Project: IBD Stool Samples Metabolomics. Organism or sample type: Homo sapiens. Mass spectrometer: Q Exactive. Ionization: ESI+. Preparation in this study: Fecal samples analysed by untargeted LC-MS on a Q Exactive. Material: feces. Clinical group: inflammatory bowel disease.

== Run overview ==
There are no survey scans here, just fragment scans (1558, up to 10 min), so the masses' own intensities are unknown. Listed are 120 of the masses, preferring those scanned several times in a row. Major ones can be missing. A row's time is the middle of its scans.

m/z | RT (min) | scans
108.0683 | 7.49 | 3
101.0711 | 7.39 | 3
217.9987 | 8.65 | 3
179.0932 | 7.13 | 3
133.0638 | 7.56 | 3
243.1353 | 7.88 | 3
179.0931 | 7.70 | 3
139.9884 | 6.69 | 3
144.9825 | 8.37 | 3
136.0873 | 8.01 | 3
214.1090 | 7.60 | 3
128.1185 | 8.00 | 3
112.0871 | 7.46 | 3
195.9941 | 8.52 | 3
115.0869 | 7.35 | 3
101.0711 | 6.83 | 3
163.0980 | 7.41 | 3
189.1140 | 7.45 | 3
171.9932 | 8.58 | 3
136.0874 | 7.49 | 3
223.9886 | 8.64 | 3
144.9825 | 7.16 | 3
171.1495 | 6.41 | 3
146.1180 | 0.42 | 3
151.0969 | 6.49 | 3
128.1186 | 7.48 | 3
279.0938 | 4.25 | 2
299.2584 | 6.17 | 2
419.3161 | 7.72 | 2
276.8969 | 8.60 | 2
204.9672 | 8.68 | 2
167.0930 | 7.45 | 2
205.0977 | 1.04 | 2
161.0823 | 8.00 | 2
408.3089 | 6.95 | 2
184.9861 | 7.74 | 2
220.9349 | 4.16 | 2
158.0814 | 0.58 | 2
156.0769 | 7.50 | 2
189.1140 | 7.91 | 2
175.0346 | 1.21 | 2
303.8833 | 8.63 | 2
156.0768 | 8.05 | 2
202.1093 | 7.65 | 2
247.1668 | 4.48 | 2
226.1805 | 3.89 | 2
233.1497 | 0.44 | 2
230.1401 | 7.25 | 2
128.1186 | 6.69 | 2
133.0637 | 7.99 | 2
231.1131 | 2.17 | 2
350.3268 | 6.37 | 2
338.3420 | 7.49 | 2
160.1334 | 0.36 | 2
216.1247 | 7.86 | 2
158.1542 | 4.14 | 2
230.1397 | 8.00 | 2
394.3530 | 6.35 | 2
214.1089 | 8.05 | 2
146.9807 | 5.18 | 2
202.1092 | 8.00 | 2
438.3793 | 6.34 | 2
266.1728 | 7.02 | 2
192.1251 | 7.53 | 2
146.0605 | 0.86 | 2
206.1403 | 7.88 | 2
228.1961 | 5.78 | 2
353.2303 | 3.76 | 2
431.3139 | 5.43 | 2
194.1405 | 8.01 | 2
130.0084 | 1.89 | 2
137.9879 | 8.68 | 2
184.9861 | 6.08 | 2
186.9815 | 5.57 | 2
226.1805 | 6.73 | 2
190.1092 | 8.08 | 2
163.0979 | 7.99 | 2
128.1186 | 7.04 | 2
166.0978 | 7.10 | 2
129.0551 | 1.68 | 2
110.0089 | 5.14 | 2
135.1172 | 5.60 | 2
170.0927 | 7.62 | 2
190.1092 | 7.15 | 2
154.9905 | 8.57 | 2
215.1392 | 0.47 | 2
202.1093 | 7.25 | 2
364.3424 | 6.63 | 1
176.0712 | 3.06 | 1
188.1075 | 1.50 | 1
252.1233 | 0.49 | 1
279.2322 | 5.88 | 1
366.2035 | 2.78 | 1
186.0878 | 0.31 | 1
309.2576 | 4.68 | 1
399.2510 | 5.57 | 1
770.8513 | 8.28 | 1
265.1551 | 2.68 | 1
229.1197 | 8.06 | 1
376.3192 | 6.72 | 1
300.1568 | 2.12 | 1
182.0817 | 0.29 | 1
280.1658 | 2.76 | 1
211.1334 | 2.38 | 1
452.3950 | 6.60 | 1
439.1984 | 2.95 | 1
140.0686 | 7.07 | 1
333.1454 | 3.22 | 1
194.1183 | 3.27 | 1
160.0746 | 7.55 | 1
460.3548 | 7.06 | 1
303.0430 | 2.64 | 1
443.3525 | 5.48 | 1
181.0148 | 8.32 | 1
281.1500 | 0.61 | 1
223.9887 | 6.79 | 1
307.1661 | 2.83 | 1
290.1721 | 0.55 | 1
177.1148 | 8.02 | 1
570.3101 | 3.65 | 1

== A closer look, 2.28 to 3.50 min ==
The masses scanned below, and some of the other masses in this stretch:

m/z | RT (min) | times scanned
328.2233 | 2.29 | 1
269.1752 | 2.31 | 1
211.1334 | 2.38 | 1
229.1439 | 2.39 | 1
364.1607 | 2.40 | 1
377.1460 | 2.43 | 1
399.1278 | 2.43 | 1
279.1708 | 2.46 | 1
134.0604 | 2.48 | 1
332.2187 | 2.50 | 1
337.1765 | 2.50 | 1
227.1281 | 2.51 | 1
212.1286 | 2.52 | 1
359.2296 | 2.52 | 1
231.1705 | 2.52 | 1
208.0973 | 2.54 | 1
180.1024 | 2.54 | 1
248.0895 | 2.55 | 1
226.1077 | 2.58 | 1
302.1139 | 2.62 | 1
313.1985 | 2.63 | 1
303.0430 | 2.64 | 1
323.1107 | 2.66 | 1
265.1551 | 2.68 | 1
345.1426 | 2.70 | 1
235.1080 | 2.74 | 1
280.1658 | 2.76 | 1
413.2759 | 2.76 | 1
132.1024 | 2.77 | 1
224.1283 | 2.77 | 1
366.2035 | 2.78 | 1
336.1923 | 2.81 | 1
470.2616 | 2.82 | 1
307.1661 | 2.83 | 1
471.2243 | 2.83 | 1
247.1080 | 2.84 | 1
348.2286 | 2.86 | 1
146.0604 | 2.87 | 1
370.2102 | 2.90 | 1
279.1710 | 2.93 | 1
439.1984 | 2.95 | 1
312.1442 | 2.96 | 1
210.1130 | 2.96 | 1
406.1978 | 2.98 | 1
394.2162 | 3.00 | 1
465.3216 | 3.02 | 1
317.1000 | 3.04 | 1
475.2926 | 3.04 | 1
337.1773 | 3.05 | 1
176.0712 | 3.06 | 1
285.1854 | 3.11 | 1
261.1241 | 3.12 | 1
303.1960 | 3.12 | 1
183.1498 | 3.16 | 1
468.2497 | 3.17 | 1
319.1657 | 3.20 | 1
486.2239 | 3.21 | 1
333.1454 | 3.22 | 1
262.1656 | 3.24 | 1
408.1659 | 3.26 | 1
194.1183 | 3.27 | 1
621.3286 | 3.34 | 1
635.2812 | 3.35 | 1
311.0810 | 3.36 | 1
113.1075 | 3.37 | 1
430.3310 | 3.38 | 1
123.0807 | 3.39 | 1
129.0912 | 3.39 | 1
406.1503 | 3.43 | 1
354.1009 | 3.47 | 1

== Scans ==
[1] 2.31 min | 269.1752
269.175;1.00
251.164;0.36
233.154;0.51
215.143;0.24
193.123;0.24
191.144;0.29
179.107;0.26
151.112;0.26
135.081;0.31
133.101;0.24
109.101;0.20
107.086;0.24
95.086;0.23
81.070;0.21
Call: Level 3: related to the [M+H-H2O]+ ion of Dihydroartemisinin, CC1CCC2C(C)C(O)OC3OC4(C)CCC1C32OO4, with +H2 (+2.0157 Da). Ion formula C15H25O4+. The scaffold is a hypothesis.
Peaks: 269.175 C15H25O4+ precursor; 251.164 C15H23O3+ (H2O lost); 233.154 C15H21O2+ (2 H2O lost); 215.143 C15H19O+ (3 H2O lost); 193.123 C12H17O2+ (C3H8O2 lost); 191.144 C13H19O+ (C2H6O3 lost); 151.112 C10H15O+; 135.081 C9H11O+; 133.101 C10H13+; 109.101 C8H13+; 107.086 C8H11+; 95.086 C7H11+; 81.070 C6H9+

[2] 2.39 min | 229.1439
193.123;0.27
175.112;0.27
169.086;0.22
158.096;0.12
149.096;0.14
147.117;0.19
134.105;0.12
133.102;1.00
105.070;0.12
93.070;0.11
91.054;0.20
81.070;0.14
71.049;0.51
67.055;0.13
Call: Ion C12H21O4+, likely [M+H]+ of C12H20O4; structure open.
Peaks: 193.123 C12H17O2+ (2 H2O lost); 175.112 C12H15O+ (3 H2O lost); 169.086 C9H13O3+ (C3H8O lost); 149.096 C10H13O+; 147.117 C11H15+; 133.102 C10H13+; 105.070 C8H9+; 93.070 C7H9+; 91.054 C7H7+; 81.070 C6H9+; 71.049 C4H7O+; 67.055 C5H7+

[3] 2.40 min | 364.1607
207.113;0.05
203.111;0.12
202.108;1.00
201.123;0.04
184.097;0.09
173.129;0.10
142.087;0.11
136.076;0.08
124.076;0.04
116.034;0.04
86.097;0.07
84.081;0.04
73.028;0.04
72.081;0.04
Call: Composition C15H26NO9+; not identified further.
Peaks: 202.108 C9H16NO4+; 184.097 C9H14NO3+; 142.087 C7H12NO2+; 136.076 C8H10NO+; 86.097 C5H12N+; 84.081 C5H10N+; 72.081 C4H10N+
Ranked candidates for C15H27NO10 [M+H-H2O]+: CC(C)(COC1OC(CO)C(O)C(O)C1O)C(O)C(=O)NCCC(=O)O: 11%; other: 89%

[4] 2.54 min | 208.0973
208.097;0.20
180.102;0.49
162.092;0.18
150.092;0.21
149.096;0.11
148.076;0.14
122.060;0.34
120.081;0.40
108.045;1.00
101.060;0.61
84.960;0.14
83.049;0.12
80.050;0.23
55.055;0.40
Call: Composition C11H14NO3+; not identified further.
Peaks: 208.097 C11H14NO3+ precursor; 180.102 C10H14NO2+ (CO lost); 162.092 C10H12NO+ (CH2O2 lost); 150.092 C9H12NO+ (C2H2O2 lost); 149.096 C10H13O+ (CHNO2 lost); 148.076 C9H10NO+ (C2H4O2 lost); 122.060 C7H8NO+ (C4H6O2 lost); 120.081 C8H10N+ (C3H4O3 lost); 108.045 C6H6NO+; 101.060 C5H9O2+; 83.049 C5H7O+; 80.050 C5H6N+; 55.055 C4H7+

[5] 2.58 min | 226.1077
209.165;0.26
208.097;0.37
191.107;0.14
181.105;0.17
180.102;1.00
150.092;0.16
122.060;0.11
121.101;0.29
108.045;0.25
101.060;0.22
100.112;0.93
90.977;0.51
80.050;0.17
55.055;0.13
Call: Ion C11H16NO4+, likely [M+H]+ of C11H15NO4; structure open.
Peaks: 208.097 C11H14NO3+ (H2O lost); 180.102 C10H14NO2+ (CH2O2 lost); 150.092 C9H12NO+ (C2H4O3 lost); 122.060 C7H8NO+; 121.101 C9H13+; 108.045 C6H6NO+; 101.060 C5H9O2+; 80.050 C5H6N+; 55.055 C4H7+
Ranked candidates for C11H15NO4 [M+H]+: CC(C)C(C(=O)O)n1c(C=O)ccc1CO (in silico): 14%; 5-[2-formyl-5-(hydroxymethyl)pyrrol-1-yl]pentanoic acid, O=Cc1ccc(CO)n1CCCCC(=O)O (in silico): 4%; other: 82%

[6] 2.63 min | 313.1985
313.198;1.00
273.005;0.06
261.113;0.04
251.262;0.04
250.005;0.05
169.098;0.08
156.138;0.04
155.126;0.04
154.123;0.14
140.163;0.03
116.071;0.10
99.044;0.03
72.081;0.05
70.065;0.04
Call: Fragments with one fitting formula: 156.138 C9H18NO+, 154.123 C9H16NO+, 99.044 C5H7O2+, 72.081 C4H10N+, 70.065 C4H8N+. Often a marker: 70.065 (proline immonium); isomers are possible.

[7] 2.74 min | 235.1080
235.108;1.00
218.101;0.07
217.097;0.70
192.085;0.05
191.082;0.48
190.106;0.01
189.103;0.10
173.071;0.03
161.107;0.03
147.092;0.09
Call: Composition C12H15N2O3+; not identified further.
Peaks: 235.108 C12H15N2O3+ precursor; 217.097 C12H13N2O2+ (H2O lost); 191.082 C10H11N2O2+ (C2H4O lost); 189.103 C11H13N2O+ (CH2O2 lost); 161.107 C10H13N2+ (C2H2O3 lost); 147.092 C9H11N2+ (C3H4O3 lost)

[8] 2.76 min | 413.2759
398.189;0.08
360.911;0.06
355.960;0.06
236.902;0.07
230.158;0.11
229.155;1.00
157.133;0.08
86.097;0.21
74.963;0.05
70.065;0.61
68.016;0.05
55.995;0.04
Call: Ion C20H37N4O5+, likely [M+H]+ of C20H36N4O5; structure open. Class: Polypeptides.
Peaks: 229.155 C11H21N2O3+; 157.133 C8H17N2O+; 86.097 C5H12N+; 70.065 C4H8N+

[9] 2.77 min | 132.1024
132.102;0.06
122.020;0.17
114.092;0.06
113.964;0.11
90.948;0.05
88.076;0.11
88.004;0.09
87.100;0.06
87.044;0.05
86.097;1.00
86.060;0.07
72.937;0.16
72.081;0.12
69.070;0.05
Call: Ion C6H14NO2+, likely [M+H]+ of C6H13NO2; structure open. Class: Carboxylic acids and derivatives.
Peaks: 132.102 C6H14NO2+ precursor; 114.092 C6H12NO+ (H2O lost); 88.076 C4H10NO+ (C2H4O lost); 87.044 C4H7O2+ (C2H7N lost); 86.097 C5H12N+ (CH2O2 lost); 86.060 C4H8NO+ (C2H6O lost); 72.081 C4H10N+ (C2H4O2 lost); 69.070 C5H9+ (CH5NO2 lost)
Ranked candidates for C6H13NO2 [M+H]+: Leucine, CC(C)CC(N)C(=O)O: 28%; Isoleucine, CCC(C)C(N)C(=O)O: 12%; Norleucine, CCCCC(N)C(=O)O: 5%; other: 55%

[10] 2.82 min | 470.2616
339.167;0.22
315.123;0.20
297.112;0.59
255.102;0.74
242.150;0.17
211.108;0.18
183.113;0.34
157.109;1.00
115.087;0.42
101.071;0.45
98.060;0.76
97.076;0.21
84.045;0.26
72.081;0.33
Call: Ion C21H36N5O7+, likely [M+H]+ of C21H35N5O7; structure open. Class: Polypeptides. A better scan would help confirm this.
Peaks: 339.167 C15H23N4O5+; 315.123 C18H19O5+; 297.112 C18H17O4+; 255.102 C16H15O3+; 242.150 C11H20N3O3+; 211.108 C10H15N2O3+; 183.113 C9H15N2O2+; 157.109 C6H13N4O+; 115.087 C5H11N2O+; 101.071 C4H9N2O+; 98.060 C5H8NO+; 97.076 C5H9N2+; 84.045 C4H6NO+; 72.081 C4H10N+

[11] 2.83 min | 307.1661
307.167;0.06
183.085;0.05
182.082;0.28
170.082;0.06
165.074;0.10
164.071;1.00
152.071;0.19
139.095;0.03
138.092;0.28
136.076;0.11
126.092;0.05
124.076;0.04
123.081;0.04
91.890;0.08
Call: Composition C16H23N2O4+; not identified further.
Peaks: 307.167 C16H23N2O4+ precursor; 182.082 C9H12NO3+; 170.082 C8H12NO3+; 164.071 C9H10NO2+; 152.071 C8H10NO2+; 138.092 C8H12NO+; 136.076 C8H10NO+; 126.092 C7H12NO+; 123.081 C8H11O+

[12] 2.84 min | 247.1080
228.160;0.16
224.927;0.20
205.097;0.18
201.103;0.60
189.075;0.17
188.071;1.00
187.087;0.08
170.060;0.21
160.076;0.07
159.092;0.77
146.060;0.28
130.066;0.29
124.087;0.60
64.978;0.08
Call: C13H14N2O3, [M+H]+: N-Acetyltryptophan or an isomer (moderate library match). c1cccc2c(CC(NC(C)=O)C(=O)O)c[nH]c12. Belongs to Carboxylic acids and derivatives.
Peaks: 205.097 C11H13N2O2+ (C2H2O lost); 201.103 C12H13N2O+ (CH2O2 lost); 188.071 C11H10NO2+ (C2H5NO lost); 187.087 C11H11N2O+ (C2H4O2 lost); 170.060 C11H8NO+ (C2H7NO2 lost); 160.076 C10H10NO+ (C3H5NO2 lost); 159.092 C10H11N2+ (C3H4O3 lost); 146.060 C9H8NO+; 130.066 C9H8N+

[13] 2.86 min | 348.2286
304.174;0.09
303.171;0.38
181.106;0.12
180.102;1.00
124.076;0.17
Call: Best formula C19H29N3O3 as [M+H]+; not identified further.
Peaks: 303.171 C17H23N2O3+ (C2H7N lost); 180.102 C10H14NO2+; 124.076 C7H10NO+

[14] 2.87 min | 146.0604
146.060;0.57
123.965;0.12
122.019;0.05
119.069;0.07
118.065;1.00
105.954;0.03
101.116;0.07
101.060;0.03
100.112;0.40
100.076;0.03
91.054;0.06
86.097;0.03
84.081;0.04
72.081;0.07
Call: Composition C9H8NO+; not identified further. Class: Indoles and derivatives.
Peaks: 146.060 C9H8NO+ precursor; 118.065 C8H8N+ (CO lost); 91.054 C7H7+ (C2HNO lost)

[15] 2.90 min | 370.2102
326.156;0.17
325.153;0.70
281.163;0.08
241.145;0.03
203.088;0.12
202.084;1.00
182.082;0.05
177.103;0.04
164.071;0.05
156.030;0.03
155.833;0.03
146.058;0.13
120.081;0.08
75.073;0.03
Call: Appears at about the same time as scan 13, and together they fit one molecule, C19H29N3O3, as [M+H]+ there and [M+Na]+ here. Going by this scan only: Neutral losses: C2H7N to 325.153. Fragments with one fitting formula: 120.081 C8H10N+.

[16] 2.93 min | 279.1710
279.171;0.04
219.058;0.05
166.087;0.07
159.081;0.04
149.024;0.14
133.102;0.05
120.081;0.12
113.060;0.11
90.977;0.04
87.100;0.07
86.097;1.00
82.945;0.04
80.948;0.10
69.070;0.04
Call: Ion C15H23N2O3+, likely [M+H]+ of C15H22N2O3; structure open. Class: Carboxylic acids and derivatives.
Peaks: 279.171 C15H23N2O3+ precursor; 166.087 C9H12NO2+; 159.081 C11H11O+; 149.024 C8H5O3+; 133.102 C10H13+; 120.081 C8H10N+; 113.060 C6H9O2+; 86.097 C5H12N+
Ranked candidates for C15H22N2O3 [M+H]+: H-Leu-Phe-OH, CC(C)CC(N)C(=O)NC(Cc1ccccc1)C(=O)O: 20%; H-Ile-Phe, CCC(C)C(N)C(=O)NC(Cc1ccccc1)C(=O)O: 12%; other: 68%

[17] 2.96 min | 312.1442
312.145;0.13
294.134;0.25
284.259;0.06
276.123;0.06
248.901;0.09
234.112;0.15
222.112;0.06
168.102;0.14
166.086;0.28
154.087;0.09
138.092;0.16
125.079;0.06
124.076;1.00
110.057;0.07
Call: Composition C15H22NO6+; not identified further.
Peaks: 312.145 C15H22NO6+ precursor; 294.134 C15H20NO5+ (H2O lost); 276.123 C15H18NO4+ (2 H2O lost); 234.112 C13H16NO3+ (C2H6O3 lost); 168.102 C9H14NO2+; 166.086 C9H12NO2+; 154.087 C8H12NO2+; 138.092 C8H12NO+; 124.076 C7H10NO+

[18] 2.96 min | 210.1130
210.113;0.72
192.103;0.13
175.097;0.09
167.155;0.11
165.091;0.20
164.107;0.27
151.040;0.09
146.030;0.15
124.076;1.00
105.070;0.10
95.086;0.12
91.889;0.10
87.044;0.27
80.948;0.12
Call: Ion C11H16NO3+, likely [M+H]+ of C11H15NO3; structure open.
Peaks: 210.113 C11H16NO3+ precursor; 192.103 C11H14NO2+ (H2O lost); 165.091 C10H13O2+ (CH3NO lost); 164.107 C10H14NO+ (CH2O2 lost); 151.040 C8H7O3+ (C3H9N lost); 124.076 C7H10NO+ (C4H6O2 lost); 105.070 C8H9+; 95.086 C7H11+; 87.044 C4H7O2+

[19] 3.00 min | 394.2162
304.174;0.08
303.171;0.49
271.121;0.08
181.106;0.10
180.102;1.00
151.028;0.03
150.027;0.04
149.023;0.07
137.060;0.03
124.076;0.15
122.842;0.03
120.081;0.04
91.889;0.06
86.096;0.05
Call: Tentative formulas, best first: C20H32N3O3S+, score 0.61. The first would be C20H31N3O3S as [M+H]+. Under C20H32N3O3S+: fragment formulas: 303.171 C17H23N2O3+, 180.102 C10H14NO2+, 149.023 C8H5O3+, 124.076 C7H10NO+, 86.096 C5H12N+.

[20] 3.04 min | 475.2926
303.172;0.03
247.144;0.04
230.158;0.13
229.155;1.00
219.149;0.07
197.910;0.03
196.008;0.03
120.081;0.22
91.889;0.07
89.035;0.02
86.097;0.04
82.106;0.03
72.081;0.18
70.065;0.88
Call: Ion C25H39N4O5+, likely [M+H]+ of C25H38N4O5; structure open. Class: Polypeptides.
Peaks: 247.144 C14H19N2O2+; 229.155 C11H21N2O3+; 219.149 C13H19N2O+; 120.081 C8H10N+; 86.097 C5H12N+; 72.081 C4H10N+; 70.065 C4H8N+
Ranked candidates for C25H38N4O5 [M+H]+: CCC(C)C(NC(=O)C1CCCN1C(=O)C(Cc1ccccc1)NC(=O)C(N)C(C)C)C(=O)O (in silico): 8%; CC(C)CC(NC(=O)C1CCCN1C(=O)C(Cc1ccccc1)NC(=O)C(N)C(C)C)C(=O)O (in silico): 7%; other: 85%

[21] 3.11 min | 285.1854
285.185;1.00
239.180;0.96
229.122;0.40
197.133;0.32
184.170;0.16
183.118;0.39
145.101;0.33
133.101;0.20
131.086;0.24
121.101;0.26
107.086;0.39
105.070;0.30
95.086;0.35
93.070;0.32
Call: Composition C19H25O2+; not identified further.
Peaks: 285.185 C19H25O2+ precursor; 239.180 C18H23+ (CH2O2 lost); 229.122 C15H17O2+ (C4H8 lost); 197.133 C15H17+ (C4H8O2 lost); 183.118 C14H15+; 145.101 C11H13+; 133.101 C10H13+; 131.086 C10H11+; 121.101 C9H13+; 107.086 C8H11+; 105.070 C8H9+; 95.086 C7H11+; 93.070 C7H9+

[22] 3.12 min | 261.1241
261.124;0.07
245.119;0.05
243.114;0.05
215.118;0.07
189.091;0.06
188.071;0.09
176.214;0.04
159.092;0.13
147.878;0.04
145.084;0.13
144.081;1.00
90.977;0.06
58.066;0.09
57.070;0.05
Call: Ion C14H17N2O3+, likely [M+H]+ of C14H16N2O3; structure open. Class: Indoles and derivatives.
Peaks: 261.124 C14H17N2O3+ precursor; 243.114 C14H15N2O2+ (H2O lost); 215.118 C13H15N2O+ (CH2O2 lost); 189.091 C12H13O2+ (C2H4N2O lost); 188.071 C11H10NO2+ (C3H7NO lost); 159.092 C10H11N2+; 144.081 C10H10N+; 58.066 C3H8N+; 57.070 C4H9+

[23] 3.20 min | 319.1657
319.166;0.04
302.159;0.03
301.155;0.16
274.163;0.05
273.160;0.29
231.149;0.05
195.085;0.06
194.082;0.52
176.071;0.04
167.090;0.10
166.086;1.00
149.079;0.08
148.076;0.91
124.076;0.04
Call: Composition C17H23N2O4+; not identified further.
Peaks: 319.166 C17H23N2O4+ precursor; 301.155 C17H21N2O3+ (H2O lost); 273.160 C16H21N2O2+ (CH2O2 lost); 231.149 C14H19N2O+ (C3H4O3 lost); 194.082 C10H12NO3+; 176.071 C10H10NO2+; 166.086 C9H12NO2+; 148.076 C9H10NO+; 124.076 C7H10NO+

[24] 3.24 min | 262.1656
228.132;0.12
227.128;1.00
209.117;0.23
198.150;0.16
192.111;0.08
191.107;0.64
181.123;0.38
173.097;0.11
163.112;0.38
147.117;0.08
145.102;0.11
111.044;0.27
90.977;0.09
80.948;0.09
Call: Ion C12H24NO5+, likely [M+NH4]+ of C12H20O5; structure open.
Peaks: 227.128 C12H19O4+ (H2O + NH3 lost); 209.117 C12H17O3+ (2 H2O + NH3 lost); 198.150 C11H20NO2+ (CH2O2 + H2O lost); 191.107 C12H15O2+; 181.123 C11H17O2+; 173.097 C12H13O+; 163.112 C11H15O+; 147.117 C11H15+; 145.102 C11H13+; 111.044 C6H7O2+

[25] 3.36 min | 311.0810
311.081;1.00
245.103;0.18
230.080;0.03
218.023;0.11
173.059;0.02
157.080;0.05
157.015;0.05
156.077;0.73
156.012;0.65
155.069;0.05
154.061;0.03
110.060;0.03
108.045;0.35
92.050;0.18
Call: Neutral formula C12H14N4O4S ([M+H]+); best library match Sulfadimethoxine, SMILES c1(S(=O)(=O)Nc2cc(OC)nc(OC)n2)ccc(N)cc1. Ambiguous: Sulfadoxine (COc1ncnc(NS(=O)(=O)c2ccc(N)cc2)c1OC) fits too. Compound class: Benzenoids > Benzene and substituted derivatives.
Peaks: 311.081 C12H15N4O4S+ precursor; 245.103 C12H13N4O2+ (H2O2S lost); 218.023 C6H8N3O4S+ (C6H7N lost); 156.077 C6H10N3O2+; 156.012 C6H6NO2S+; 154.061 C6H8N3O2+; 110.060 C6H8NO+; 108.045 C6H6NO+; 92.050 C6H6N+

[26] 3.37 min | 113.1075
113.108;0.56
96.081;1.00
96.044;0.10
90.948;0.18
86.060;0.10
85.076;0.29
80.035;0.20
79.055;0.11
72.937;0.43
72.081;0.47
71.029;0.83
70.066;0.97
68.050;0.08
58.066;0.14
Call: Composition C6H13N2+; not identified further.
Peaks: 113.108 C6H13N2+ precursor; 96.081 C6H10N+ (NH3 lost); 85.076 C4H9N2+ (C2H4 lost); 72.081 C4H10N+ (C2H3N lost); 70.066 C4H8N+ (C2H5N lost); 68.050 C4H6N+ (C2H7N lost); 58.066 C3H8N+ (C3H5N lost)

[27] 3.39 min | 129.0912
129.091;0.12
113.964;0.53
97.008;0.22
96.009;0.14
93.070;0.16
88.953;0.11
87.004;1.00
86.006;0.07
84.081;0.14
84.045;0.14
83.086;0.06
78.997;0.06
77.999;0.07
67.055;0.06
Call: Neutral losses: 2 H2O to 93.070. Fragments with one fitting formula: 84.081 C5H10N+, 84.045 C4H6NO+, 83.086 C6H11+, 67.055 C5H7+.

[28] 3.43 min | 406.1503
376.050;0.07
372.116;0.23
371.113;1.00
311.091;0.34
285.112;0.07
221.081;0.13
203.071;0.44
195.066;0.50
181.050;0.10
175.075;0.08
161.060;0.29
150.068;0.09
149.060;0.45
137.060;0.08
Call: Ion C20H24NO8+, likely [M+NH4]+ of C20H20O8; structure open.
Peaks: 371.113 C20H19O7+ (H2O + NH3 lost); 285.112 C17H17O4+; 221.081 C12H13O4+; 203.071 C12H11O3+; 195.066 C10H11O4+; 181.050 C9H9O4+; 175.075 C11H11O2+; 161.060 C10H9O2+; 149.060 C9H9O2+; 137.060 C8H9O2+

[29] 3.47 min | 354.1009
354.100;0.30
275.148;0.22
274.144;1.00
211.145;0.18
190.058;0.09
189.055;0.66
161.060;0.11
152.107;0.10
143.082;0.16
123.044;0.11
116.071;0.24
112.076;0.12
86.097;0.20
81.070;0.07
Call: Ion C16H20NO6S+, likely [M+H]+ of C16H19NO6S; structure open.
Peaks: 354.100 C16H20NO6S+ precursor; 274.144 C16H20NO3+ (SO3 lost); 189.055 C11H9O3+; 161.060 C10H9O2+; 152.107 C9H14NO+; 123.044 C7H7O2+; 116.071 C5H10NO2+; 112.076 C6H10NO+; 86.097 C5H12N+; 81.070 C6H9+
Ranked candidates for C16H19NO6S [M+H]+: O=C(C=CC=Cc1ccc(OS(=O)(=O)O)c(O)c1)N1CCCCC1 (in silico): 6%; O=C(C=CC=Cc1ccc(O)c(OS(=O)(=O)O)c1)N1CCCCC1 (in silico): 5%; other: 89%

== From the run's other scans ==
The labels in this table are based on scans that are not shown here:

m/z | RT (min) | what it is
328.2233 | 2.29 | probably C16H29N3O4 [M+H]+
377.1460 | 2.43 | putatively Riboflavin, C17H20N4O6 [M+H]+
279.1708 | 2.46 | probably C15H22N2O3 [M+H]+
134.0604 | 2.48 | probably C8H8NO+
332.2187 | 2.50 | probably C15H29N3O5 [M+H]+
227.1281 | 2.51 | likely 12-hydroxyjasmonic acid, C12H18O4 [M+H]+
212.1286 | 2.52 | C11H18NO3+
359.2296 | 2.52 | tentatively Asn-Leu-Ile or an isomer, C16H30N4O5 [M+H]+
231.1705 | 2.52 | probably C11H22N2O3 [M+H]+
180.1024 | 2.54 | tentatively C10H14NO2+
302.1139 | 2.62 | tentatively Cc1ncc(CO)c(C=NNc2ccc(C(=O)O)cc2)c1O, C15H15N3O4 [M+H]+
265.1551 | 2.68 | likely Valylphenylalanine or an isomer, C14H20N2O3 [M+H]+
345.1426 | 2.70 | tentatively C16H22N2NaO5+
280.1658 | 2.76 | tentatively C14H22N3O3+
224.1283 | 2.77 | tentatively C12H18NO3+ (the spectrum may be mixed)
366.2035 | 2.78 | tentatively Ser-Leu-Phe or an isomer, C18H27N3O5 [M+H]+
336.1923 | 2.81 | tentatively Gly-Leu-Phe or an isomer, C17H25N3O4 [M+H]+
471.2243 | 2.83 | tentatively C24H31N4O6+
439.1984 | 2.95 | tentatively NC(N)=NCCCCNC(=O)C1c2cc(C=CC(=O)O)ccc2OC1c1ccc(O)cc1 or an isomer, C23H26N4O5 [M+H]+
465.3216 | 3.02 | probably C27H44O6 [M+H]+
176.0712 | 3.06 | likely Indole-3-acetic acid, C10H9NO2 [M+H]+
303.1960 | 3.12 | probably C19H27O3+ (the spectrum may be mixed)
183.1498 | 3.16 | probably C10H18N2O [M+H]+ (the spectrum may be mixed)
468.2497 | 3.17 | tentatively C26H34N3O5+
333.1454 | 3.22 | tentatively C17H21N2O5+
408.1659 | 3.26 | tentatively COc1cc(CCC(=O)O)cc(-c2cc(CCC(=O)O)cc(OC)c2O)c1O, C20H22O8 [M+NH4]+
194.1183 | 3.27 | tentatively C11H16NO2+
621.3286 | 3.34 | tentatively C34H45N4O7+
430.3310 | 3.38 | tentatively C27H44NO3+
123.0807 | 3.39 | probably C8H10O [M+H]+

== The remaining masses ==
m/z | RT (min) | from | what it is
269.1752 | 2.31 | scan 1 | C15H25O4+
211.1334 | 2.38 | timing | probably [M+H-H2O]+ of the molecule that gives 229.1439 (C12H20O4)
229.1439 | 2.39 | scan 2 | probably C12H20O4 [M+H]+
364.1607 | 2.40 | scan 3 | C15H26NO9+
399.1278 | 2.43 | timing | probably [M+Na]+ of the molecule that gives 377.1460 (putatively Riboflavin)
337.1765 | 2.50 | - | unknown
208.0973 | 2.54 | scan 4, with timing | probably [M+H-H2O]+ of the molecule that gives 226.1077 (C11H15NO4)
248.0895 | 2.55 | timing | probably [M+Na]+ of the molecule that gives 226.1077 (C11H15NO4)
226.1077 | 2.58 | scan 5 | probably C11H15NO4 [M+H]+
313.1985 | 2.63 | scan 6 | unknown
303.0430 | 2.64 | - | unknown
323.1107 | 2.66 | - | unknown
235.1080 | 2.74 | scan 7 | C12H15N2O3+
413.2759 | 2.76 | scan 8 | probably C20H36N4O5 [M+H]+
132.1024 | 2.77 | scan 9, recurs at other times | probably C6H13NO2 [M+H]+ (perhaps background, or a peak's tail)
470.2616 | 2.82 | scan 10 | probably C21H35N5O7 [M+H]+
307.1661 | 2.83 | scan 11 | C16H23N2O4+
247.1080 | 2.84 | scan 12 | tentatively N-Acetyltryptophan or an isomer, C13H14N2O3 [M+H]+
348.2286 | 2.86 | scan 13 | probably C19H29N3O3 [M+H]+
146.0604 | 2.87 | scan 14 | C9H8NO+
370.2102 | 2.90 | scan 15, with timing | probably [M+Na]+ of the molecule that gives 348.2286 (C19H29N3O3)
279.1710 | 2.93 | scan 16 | probably C15H22N2O3 [M+H]+
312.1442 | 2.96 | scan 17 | C15H22NO6+
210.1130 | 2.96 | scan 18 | probably C11H15NO3 [M+H]+
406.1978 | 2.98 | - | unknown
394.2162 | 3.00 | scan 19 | unknown
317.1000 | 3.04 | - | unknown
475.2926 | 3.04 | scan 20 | probably C25H38N4O5 [M+H]+
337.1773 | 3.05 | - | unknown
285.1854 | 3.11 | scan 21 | C19H25O2+
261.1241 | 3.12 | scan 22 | probably C14H16N2O3 [M+H]+
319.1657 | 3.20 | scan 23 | C17H23N2O4+
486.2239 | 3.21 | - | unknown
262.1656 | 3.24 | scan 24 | probably C12H20O5 [M+NH4]+
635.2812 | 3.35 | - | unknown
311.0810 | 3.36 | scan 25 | putatively Sulfadimethoxine or an isomer, C12H14N4O4S [M+H]+, often an added standard
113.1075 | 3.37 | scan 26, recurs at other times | C6H13N2+ (perhaps background, or a peak's tail)
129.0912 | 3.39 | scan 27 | unknown
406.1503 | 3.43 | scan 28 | probably C20H20O8 [M+NH4]+
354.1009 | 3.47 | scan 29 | probably C16H19NO6S [M+H]+

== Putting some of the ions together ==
- At 2.39 min, 2 masses probably come from one molecule, C12H20O4: 229.1439 [M+H]+ and 211.1334 [M+H-H2O]+.
- At 2.43 min, 2 masses probably come from one molecule, putatively Riboflavin (C17H20N4O6): 377.1460 [M+H]+ and 399.1278 [M+Na]+.
- At 2.58 min, 3 masses probably come from one molecule, C11H15NO4: 226.1077 [M+H]+, 248.0895 [M+Na]+ and 208.0973 [M+H-H2O]+.
- At 2.86 min, 2 masses probably come from one molecule, C19H29N3O3: 348.2286 [M+H]+ and 370.2102 [M+Na]+.